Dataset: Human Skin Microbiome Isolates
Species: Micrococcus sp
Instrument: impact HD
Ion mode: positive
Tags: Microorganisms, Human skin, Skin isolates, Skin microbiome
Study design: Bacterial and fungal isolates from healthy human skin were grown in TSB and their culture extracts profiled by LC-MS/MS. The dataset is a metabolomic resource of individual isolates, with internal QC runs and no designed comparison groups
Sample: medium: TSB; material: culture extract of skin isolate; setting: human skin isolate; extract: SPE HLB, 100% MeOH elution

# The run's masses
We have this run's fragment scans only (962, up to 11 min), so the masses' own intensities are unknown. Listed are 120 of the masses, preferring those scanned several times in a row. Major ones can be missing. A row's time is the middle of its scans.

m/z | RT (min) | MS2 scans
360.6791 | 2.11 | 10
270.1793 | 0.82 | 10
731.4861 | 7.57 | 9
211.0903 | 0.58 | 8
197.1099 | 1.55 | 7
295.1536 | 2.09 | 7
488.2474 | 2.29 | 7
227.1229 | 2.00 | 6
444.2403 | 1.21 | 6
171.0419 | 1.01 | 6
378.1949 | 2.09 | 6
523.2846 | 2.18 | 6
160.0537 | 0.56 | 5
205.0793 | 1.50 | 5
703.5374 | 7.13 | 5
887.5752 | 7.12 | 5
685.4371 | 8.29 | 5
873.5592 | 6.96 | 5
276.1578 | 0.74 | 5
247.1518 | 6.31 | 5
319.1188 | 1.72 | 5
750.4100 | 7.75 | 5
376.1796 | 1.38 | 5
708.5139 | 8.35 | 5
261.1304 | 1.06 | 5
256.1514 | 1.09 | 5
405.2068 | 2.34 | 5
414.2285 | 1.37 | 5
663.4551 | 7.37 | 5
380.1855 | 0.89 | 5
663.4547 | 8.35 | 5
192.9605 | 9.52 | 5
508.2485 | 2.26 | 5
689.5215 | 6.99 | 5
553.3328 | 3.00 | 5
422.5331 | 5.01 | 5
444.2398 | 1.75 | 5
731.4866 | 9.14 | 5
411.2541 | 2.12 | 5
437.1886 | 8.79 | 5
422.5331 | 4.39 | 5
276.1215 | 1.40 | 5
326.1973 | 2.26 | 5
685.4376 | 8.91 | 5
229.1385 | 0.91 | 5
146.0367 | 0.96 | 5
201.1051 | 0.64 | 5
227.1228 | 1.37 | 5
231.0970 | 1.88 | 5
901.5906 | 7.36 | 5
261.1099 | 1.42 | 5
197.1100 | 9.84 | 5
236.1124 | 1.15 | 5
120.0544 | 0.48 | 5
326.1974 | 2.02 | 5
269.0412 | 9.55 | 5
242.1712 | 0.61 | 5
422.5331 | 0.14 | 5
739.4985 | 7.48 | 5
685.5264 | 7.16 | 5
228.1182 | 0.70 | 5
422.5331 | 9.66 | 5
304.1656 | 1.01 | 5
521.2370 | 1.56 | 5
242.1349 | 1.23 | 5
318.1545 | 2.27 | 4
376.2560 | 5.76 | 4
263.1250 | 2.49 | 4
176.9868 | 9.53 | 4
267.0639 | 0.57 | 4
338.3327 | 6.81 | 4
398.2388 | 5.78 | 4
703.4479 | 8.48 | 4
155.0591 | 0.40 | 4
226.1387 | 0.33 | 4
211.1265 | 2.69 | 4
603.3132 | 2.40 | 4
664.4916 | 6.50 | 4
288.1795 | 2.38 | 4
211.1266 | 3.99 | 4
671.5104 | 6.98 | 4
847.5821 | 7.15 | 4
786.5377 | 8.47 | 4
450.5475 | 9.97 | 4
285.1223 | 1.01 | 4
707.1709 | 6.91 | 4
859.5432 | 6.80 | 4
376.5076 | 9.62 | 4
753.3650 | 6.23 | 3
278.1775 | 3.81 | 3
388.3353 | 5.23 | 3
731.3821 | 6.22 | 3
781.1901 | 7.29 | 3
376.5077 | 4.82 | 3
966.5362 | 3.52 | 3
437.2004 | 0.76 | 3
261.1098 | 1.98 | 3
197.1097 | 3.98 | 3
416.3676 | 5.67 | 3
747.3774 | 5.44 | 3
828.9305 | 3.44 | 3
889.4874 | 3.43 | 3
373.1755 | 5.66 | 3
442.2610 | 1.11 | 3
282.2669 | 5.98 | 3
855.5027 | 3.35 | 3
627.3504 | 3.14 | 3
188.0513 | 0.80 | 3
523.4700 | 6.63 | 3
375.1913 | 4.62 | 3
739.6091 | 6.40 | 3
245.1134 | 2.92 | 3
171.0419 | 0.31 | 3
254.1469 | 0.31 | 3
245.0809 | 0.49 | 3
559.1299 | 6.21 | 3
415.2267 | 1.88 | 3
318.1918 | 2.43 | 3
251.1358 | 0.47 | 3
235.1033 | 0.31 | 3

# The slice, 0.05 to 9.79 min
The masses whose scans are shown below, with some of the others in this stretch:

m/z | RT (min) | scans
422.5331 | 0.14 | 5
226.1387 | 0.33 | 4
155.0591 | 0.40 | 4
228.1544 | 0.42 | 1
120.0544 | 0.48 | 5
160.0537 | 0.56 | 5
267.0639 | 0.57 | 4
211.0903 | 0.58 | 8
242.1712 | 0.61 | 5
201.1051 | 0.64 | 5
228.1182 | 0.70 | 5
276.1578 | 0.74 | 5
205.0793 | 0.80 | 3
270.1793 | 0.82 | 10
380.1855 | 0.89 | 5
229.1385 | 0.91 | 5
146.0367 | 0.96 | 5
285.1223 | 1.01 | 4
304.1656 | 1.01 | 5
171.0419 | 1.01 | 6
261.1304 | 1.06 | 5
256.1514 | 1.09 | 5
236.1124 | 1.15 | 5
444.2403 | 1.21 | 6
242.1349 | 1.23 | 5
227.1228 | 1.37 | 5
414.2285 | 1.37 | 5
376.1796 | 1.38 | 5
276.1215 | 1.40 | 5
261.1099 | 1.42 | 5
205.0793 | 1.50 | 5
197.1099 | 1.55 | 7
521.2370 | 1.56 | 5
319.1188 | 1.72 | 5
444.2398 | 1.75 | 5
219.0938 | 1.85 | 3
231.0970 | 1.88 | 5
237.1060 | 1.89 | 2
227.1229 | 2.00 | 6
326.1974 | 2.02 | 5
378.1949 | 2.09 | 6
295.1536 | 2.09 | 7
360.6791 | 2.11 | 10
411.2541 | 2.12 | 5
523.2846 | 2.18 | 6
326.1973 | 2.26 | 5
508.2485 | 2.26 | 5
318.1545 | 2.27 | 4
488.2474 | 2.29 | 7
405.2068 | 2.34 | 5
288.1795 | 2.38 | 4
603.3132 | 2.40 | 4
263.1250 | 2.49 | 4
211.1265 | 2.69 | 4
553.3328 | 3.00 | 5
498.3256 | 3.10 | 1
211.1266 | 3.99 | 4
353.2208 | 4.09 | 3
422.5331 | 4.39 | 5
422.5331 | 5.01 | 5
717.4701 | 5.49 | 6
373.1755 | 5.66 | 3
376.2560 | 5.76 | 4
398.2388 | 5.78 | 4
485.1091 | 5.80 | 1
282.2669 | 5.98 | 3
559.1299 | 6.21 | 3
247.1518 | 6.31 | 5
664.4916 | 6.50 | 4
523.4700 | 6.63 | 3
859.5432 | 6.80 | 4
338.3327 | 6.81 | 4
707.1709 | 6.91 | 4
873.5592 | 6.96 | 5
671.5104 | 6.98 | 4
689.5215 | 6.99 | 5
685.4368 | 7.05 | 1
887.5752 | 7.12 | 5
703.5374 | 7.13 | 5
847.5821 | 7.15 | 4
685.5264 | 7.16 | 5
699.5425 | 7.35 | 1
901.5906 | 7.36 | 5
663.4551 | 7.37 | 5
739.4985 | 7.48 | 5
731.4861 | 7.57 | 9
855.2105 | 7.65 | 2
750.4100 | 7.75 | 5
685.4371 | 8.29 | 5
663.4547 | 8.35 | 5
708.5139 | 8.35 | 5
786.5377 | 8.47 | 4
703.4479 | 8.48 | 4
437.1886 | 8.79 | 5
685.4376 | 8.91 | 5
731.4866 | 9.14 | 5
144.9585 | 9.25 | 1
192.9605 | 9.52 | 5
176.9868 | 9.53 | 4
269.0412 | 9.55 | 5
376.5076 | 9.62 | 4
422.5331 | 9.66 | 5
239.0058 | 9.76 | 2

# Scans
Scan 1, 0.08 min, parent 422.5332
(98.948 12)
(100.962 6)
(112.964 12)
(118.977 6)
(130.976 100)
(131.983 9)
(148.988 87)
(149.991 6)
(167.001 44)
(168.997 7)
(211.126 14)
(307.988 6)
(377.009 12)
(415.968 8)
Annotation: Reads as inorganic or metal-containing ion. Confidence 0.80.

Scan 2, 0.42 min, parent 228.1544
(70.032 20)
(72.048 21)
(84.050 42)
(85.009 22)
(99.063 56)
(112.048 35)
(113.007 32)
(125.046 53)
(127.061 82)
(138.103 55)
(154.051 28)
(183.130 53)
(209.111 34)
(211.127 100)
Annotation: Precursor loses NH3 to 211.127.

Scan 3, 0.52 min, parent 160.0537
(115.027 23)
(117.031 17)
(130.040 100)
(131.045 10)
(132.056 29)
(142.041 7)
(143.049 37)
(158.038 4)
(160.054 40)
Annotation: Not annotated.

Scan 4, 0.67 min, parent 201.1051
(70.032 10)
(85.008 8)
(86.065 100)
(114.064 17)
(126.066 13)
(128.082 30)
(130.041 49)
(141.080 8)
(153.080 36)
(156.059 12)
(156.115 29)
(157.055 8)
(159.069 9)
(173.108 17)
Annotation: No annotation.

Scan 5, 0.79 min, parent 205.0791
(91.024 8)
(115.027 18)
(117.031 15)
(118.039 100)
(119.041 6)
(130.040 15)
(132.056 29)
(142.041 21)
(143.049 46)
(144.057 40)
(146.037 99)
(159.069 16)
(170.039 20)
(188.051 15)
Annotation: Precursor loses NH3 to 188.051.

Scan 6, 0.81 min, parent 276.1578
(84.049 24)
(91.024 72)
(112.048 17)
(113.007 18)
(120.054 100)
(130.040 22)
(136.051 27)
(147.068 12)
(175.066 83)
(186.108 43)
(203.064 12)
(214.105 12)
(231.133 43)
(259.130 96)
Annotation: Precursor loses NH3 to 259.130.

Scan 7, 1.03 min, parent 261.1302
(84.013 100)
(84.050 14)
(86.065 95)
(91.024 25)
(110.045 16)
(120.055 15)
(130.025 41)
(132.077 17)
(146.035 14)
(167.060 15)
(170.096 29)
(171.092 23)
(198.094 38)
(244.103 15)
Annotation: Precursor loses NH3 to 244.103.

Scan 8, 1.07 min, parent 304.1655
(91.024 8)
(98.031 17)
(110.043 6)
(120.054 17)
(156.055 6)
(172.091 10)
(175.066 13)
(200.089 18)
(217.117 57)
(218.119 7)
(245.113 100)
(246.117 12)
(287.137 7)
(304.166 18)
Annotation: Reads as magnesium adduct ion (MgC14H29O3Cl+). Confidence 0.91.

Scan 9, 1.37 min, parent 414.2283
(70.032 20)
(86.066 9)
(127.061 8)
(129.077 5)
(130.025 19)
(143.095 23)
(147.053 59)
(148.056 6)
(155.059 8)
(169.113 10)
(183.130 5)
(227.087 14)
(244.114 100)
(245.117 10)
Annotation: Reads as magnesium adduct ion (MgC18H36N3O4S+). Confidence 0.63.

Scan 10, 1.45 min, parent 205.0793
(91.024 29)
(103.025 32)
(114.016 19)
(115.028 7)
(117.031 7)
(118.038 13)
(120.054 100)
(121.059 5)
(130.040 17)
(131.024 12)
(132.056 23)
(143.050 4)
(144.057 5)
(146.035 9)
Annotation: Precursor loses C3H9NO2 to 114.016.

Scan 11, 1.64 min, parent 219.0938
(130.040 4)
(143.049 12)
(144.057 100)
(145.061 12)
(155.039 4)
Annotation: Reads as inorganic or metal-containing ion. This scan alone may not settle the call. Confidence 0.72.

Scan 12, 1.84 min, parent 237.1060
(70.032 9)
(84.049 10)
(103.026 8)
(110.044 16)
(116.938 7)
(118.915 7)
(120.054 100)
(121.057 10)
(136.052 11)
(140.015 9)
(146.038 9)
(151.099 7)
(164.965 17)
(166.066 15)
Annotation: No annotation.

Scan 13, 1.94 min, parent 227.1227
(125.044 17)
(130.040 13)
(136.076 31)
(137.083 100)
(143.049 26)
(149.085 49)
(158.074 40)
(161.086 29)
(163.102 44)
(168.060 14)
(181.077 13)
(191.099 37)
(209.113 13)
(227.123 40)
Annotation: No annotation.

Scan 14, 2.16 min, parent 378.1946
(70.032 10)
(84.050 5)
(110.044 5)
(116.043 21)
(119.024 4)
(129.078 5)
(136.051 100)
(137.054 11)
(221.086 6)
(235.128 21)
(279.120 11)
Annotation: Reads as magnesium adduct ion (MgC11H31N4O7Na+). Confidence 0.76.

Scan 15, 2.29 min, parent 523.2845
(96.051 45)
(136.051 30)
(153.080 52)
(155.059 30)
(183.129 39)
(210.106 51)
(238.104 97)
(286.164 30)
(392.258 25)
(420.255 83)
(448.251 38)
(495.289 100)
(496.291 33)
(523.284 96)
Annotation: Precursor loses CO to 495.289, C2H5NO2 to 448.251.

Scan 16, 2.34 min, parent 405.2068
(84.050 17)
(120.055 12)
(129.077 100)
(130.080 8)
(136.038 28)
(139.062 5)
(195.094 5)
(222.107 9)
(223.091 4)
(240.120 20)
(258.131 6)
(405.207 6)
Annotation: Reads as magnesium adduct ion (MgC14H34N2O8Na+). Confidence 0.58.

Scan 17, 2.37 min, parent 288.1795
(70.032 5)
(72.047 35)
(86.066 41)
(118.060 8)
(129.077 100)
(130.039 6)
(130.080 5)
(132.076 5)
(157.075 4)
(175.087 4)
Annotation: Reads as magnesium adduct ion (MgC13H28O5+). Confidence 0.64.

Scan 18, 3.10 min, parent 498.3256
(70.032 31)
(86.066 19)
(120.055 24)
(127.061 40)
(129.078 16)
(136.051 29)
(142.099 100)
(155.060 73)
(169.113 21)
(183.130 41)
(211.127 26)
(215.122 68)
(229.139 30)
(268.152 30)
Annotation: Small ions: 120.055 C6H6N3+.

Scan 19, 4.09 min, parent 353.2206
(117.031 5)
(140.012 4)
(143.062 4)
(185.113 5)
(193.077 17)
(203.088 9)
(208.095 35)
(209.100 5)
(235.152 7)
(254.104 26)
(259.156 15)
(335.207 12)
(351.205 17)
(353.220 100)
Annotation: No confident match or formula.

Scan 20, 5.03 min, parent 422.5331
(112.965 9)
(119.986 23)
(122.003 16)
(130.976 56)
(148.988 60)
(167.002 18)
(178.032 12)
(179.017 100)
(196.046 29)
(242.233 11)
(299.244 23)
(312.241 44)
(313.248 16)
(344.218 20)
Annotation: Reads as inorganic or metal-containing ion. This scan alone may not settle the call. Confidence 0.78.

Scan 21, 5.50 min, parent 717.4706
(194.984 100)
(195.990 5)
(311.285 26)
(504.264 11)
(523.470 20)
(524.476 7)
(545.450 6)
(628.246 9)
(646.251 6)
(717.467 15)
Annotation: Ion formula probably C36H71NaO10P+. Confidence 0.52.
Assigned peaks:
- 523.470 C31H64NaO4+
- 717.467 precursor

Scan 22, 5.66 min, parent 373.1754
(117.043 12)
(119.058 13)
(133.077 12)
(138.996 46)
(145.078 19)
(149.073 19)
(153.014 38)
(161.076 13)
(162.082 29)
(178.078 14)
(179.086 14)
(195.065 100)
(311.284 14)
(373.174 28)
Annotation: Ion formula probably C20H25N2O5+. Another ion of the same compound would help confirm this.

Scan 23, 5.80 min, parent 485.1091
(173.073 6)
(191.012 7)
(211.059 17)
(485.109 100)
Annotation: Reads as siloxane background ion. This scan alone may not settle the call. Confidence 0.93.

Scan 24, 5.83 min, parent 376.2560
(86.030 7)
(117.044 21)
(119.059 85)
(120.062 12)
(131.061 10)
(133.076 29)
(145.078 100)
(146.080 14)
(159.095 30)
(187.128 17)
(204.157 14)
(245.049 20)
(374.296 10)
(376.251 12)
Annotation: Small ions: 133.076 C8H9N2+, 131.061 C8H7N2+.

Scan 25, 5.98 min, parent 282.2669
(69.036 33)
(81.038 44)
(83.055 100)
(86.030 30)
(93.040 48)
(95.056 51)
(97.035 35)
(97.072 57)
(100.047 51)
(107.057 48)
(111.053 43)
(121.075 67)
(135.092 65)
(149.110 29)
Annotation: Unknown.

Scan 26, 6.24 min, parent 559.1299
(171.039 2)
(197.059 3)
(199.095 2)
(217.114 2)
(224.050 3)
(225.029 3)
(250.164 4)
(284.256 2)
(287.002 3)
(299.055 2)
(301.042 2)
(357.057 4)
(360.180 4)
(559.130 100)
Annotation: Ion formula probably C26H25ClN6NaO3S+. This scan alone may not settle the call. Confidence 0.69.
Candidates for C26H25ClN6O3S [M+Na]+, with the chance of each:
- N#CCCN(C1CCCC1)S(=O)(=O)c1ccc(Nc2ncc3c(n2)-c2ccc(Cl)cc2NC(=O)C3)cc1, p=8%
- [C-]#[N+]CCN(C1CCCC1)S(=O)(=O)c1ccc(Nc2ncc3c(n2)-c2ccc(Cl)cc2NC(=O)C3)cc1, p=3%
- none of these, p=89%

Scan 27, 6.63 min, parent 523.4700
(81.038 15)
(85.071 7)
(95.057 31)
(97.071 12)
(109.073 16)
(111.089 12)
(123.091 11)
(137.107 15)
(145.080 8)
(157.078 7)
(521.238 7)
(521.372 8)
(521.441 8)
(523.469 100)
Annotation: Small ions: 137.107 C8H13N2+, 123.091 C7H11N2+.

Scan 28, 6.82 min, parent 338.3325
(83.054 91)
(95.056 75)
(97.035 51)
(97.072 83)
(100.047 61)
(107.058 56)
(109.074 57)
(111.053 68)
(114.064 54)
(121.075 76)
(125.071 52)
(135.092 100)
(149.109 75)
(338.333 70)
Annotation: Small ions: 125.071 C6H9N2O+.

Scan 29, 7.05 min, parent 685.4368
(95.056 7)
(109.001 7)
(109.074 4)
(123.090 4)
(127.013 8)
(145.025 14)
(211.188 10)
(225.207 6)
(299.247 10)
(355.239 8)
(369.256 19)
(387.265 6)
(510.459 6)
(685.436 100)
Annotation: Ion formula probably C37H67O7P2+. This scan alone may not settle the call.

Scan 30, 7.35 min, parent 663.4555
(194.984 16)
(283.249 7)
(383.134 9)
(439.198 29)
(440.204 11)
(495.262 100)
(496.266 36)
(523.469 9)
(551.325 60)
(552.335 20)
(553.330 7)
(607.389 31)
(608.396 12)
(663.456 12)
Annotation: The ion is C42H64O4P+. This scan alone may not settle the call.

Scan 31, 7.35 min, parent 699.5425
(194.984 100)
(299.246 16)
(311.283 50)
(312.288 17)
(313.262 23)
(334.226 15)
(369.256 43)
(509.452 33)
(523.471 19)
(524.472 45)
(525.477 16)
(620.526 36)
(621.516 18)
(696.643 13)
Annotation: Ranked ion formulas (unconfirmed): C37H77N2NaO6P+ 0.09.

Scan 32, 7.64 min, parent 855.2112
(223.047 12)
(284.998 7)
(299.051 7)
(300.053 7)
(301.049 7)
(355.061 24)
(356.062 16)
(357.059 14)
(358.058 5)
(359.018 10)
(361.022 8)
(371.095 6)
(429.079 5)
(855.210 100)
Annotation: Ion formula probably C42H40NaO18+. This scan alone may not settle the call. Confidence 0.78.
Assigned peaks:
- 357.059 C16H14NaO8+
- 371.095 C14H20NaO10+
- 429.079 C19H18NaO10+
- 855.210 precursor

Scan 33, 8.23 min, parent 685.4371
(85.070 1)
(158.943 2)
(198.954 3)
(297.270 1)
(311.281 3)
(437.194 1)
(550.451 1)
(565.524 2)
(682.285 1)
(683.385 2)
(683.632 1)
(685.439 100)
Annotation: The ion is C42H63NaO4P+. Another ion of the same compound would help confirm this.

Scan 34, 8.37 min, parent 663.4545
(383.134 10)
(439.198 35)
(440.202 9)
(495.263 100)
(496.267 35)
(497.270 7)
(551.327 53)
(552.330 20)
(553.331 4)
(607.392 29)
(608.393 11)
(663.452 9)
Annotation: [M+H]+ of Tris(2,4-di-tert-butylphenyl)phosphate (C42H63O4P); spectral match. CC(C)(C)c1ccc(OP(=O)(Oc2ccc(C(C)(C)C)cc2C(C)(C)C)Oc2ccc(C(C)(C)C)cc2C(C)(C)C)c(C(C)(C)C)c1. Compound class: Organic phosphoric acids and derivatives.
Assigned peaks:
- 551.327 C34H48O4P+
- 607.392 C38H56O4P+
- 663.452 precursor

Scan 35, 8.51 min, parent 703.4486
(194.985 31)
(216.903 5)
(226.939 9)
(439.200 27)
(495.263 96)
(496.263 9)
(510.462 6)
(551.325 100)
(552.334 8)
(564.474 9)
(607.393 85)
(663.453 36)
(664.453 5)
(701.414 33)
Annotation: Ion formula probably C42H65NaO5P+. Confidence 0.87.
Assigned peaks:
- 439.200 C24H33NaO4P+
- 495.263 C28H41NaO4P+
- 551.325 C32H49NaO4P+
- 607.393 C38H56O4P+

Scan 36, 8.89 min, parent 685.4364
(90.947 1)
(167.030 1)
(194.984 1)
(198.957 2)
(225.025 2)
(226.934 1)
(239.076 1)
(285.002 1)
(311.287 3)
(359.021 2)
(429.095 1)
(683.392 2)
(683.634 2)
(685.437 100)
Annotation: The ion is C42H63NaO4P+. Another ion of the same compound would help confirm this.

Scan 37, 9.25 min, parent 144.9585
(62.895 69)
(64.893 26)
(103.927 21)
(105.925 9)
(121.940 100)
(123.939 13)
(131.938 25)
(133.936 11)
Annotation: Reads as inorganic or metal-containing ion. Confidence 0.80.

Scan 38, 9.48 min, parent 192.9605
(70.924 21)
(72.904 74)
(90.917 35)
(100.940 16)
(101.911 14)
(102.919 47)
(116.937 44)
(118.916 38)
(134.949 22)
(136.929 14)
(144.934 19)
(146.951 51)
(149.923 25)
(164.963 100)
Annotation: Reads as inorganic or metal-containing ion. Confidence 0.80.

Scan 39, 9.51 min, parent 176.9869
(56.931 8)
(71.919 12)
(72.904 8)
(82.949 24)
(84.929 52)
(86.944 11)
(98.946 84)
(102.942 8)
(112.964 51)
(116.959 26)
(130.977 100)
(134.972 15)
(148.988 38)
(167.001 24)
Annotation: Reads as inorganic or metal-containing ion. Confidence 0.80.

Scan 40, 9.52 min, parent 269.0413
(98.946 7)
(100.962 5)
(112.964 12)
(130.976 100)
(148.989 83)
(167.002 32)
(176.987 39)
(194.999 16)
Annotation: Reads as inorganic or metal-containing ion. Confidence 0.80.

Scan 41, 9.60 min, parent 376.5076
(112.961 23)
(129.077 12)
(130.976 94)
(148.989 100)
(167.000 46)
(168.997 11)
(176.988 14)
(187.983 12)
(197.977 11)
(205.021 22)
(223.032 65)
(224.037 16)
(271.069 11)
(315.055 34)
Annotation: Reads as inorganic or metal-containing ion. This scan alone may not settle the call. Confidence 0.78.

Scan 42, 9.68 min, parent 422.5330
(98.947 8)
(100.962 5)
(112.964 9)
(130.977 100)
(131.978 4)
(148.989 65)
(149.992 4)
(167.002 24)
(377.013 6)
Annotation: Reads as inorganic or metal-containing ion. Confidence 0.80.

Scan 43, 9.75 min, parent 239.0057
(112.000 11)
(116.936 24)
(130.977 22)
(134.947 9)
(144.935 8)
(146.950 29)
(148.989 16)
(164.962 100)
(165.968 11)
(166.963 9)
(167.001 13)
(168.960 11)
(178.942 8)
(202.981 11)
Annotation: Reads as inorganic or metal-containing ion. Confidence 0.80.

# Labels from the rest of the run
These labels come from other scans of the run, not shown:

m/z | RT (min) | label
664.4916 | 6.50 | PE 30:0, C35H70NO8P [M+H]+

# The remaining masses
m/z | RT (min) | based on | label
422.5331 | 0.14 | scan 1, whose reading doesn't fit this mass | no label
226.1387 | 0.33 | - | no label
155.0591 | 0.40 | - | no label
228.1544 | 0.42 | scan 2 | no label
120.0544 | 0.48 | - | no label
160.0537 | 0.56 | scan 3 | no label
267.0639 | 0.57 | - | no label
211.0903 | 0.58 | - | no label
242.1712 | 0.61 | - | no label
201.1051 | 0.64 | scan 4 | no label
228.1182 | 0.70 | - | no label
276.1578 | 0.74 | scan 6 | no label
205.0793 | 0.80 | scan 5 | no label
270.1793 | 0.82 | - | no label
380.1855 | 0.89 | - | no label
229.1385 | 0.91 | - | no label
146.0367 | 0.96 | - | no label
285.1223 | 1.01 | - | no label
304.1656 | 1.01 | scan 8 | probably a magnesium adduct ion
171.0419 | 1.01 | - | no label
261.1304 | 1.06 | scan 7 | no label
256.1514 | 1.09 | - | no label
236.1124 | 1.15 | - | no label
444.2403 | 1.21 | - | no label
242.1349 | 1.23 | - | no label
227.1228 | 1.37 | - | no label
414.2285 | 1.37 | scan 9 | probably a magnesium adduct ion
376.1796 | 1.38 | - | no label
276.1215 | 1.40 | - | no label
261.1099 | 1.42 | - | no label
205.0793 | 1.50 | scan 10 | no label
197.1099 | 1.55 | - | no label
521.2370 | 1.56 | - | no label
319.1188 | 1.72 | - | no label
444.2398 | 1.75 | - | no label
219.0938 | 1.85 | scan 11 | probably an inorganic or metal-containing ion
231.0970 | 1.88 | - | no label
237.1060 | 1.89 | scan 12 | no label
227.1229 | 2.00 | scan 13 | no label
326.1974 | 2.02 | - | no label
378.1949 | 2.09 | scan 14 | probably a magnesium adduct ion
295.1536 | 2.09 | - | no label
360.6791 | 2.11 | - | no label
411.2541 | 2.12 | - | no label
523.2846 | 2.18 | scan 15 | no label
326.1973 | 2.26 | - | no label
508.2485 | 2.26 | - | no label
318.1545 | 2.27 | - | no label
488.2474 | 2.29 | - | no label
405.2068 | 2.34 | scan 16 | probably a magnesium adduct ion
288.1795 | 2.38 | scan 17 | probably a magnesium adduct ion
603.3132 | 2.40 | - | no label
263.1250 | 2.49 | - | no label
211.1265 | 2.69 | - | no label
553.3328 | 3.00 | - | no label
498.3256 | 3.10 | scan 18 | no label
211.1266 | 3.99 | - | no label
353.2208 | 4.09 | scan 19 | no label
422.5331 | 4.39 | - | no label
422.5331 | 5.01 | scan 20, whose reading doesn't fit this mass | no label
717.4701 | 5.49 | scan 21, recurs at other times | tentatively C36H71NaO10P+ (perhaps background, or a peak's tail)
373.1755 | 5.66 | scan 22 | tentatively C20H25N2O5+
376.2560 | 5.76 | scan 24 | no label
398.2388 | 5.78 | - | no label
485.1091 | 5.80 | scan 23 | probably a siloxane background ion
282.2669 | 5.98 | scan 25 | no label
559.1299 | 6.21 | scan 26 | tentatively C26H25ClN6NaO3S+
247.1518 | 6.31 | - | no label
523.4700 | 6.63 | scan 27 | no label
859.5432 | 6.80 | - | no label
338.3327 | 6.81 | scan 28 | no label
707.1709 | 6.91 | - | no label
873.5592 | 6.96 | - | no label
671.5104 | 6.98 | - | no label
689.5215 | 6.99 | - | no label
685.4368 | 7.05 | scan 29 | tentatively C37H67O7P2+
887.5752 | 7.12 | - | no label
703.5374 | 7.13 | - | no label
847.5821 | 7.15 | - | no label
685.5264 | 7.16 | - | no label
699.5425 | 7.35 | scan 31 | no label
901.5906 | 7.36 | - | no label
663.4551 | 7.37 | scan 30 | probably C42H64O4P+
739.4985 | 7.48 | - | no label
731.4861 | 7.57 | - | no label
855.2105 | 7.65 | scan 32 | tentatively C42H40NaO18+
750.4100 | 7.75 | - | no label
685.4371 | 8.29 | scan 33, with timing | probably [M+Na]+ of the molecule that gives 663.4547 (putatively Tris(2,4-di-tert-butylphenyl)phosphate), usually a lab contaminant
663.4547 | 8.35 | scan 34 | putatively Tris(2,4-di-tert-butylphenyl)phosphate, C42H63O4P [M+H]+, usually a lab contaminant
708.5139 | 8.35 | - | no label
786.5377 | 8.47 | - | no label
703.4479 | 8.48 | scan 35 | tentatively C42H65NaO5P+
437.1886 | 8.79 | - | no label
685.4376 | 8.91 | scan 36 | probably C42H63NaO4P+
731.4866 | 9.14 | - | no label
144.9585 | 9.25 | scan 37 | probably an inorganic or metal-containing ion
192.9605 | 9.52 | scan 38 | probably an inorganic or metal-containing ion
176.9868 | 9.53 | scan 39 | probably an inorganic or metal-containing ion
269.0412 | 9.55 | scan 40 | probably an inorganic or metal-containing ion
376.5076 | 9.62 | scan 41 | probably an inorganic or metal-containing ion
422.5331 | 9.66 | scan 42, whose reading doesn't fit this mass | no label
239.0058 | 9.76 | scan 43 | probably an inorganic or metal-containing ion

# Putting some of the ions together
- At 8.35 min, 2 masses probably come from one molecule, putatively Tris(2,4-di-tert-butylphenyl)phosphate (C42H63O4P), usually a lab contaminant: 663.4547 [M+H]+ and 685.4371 [M+Na]+.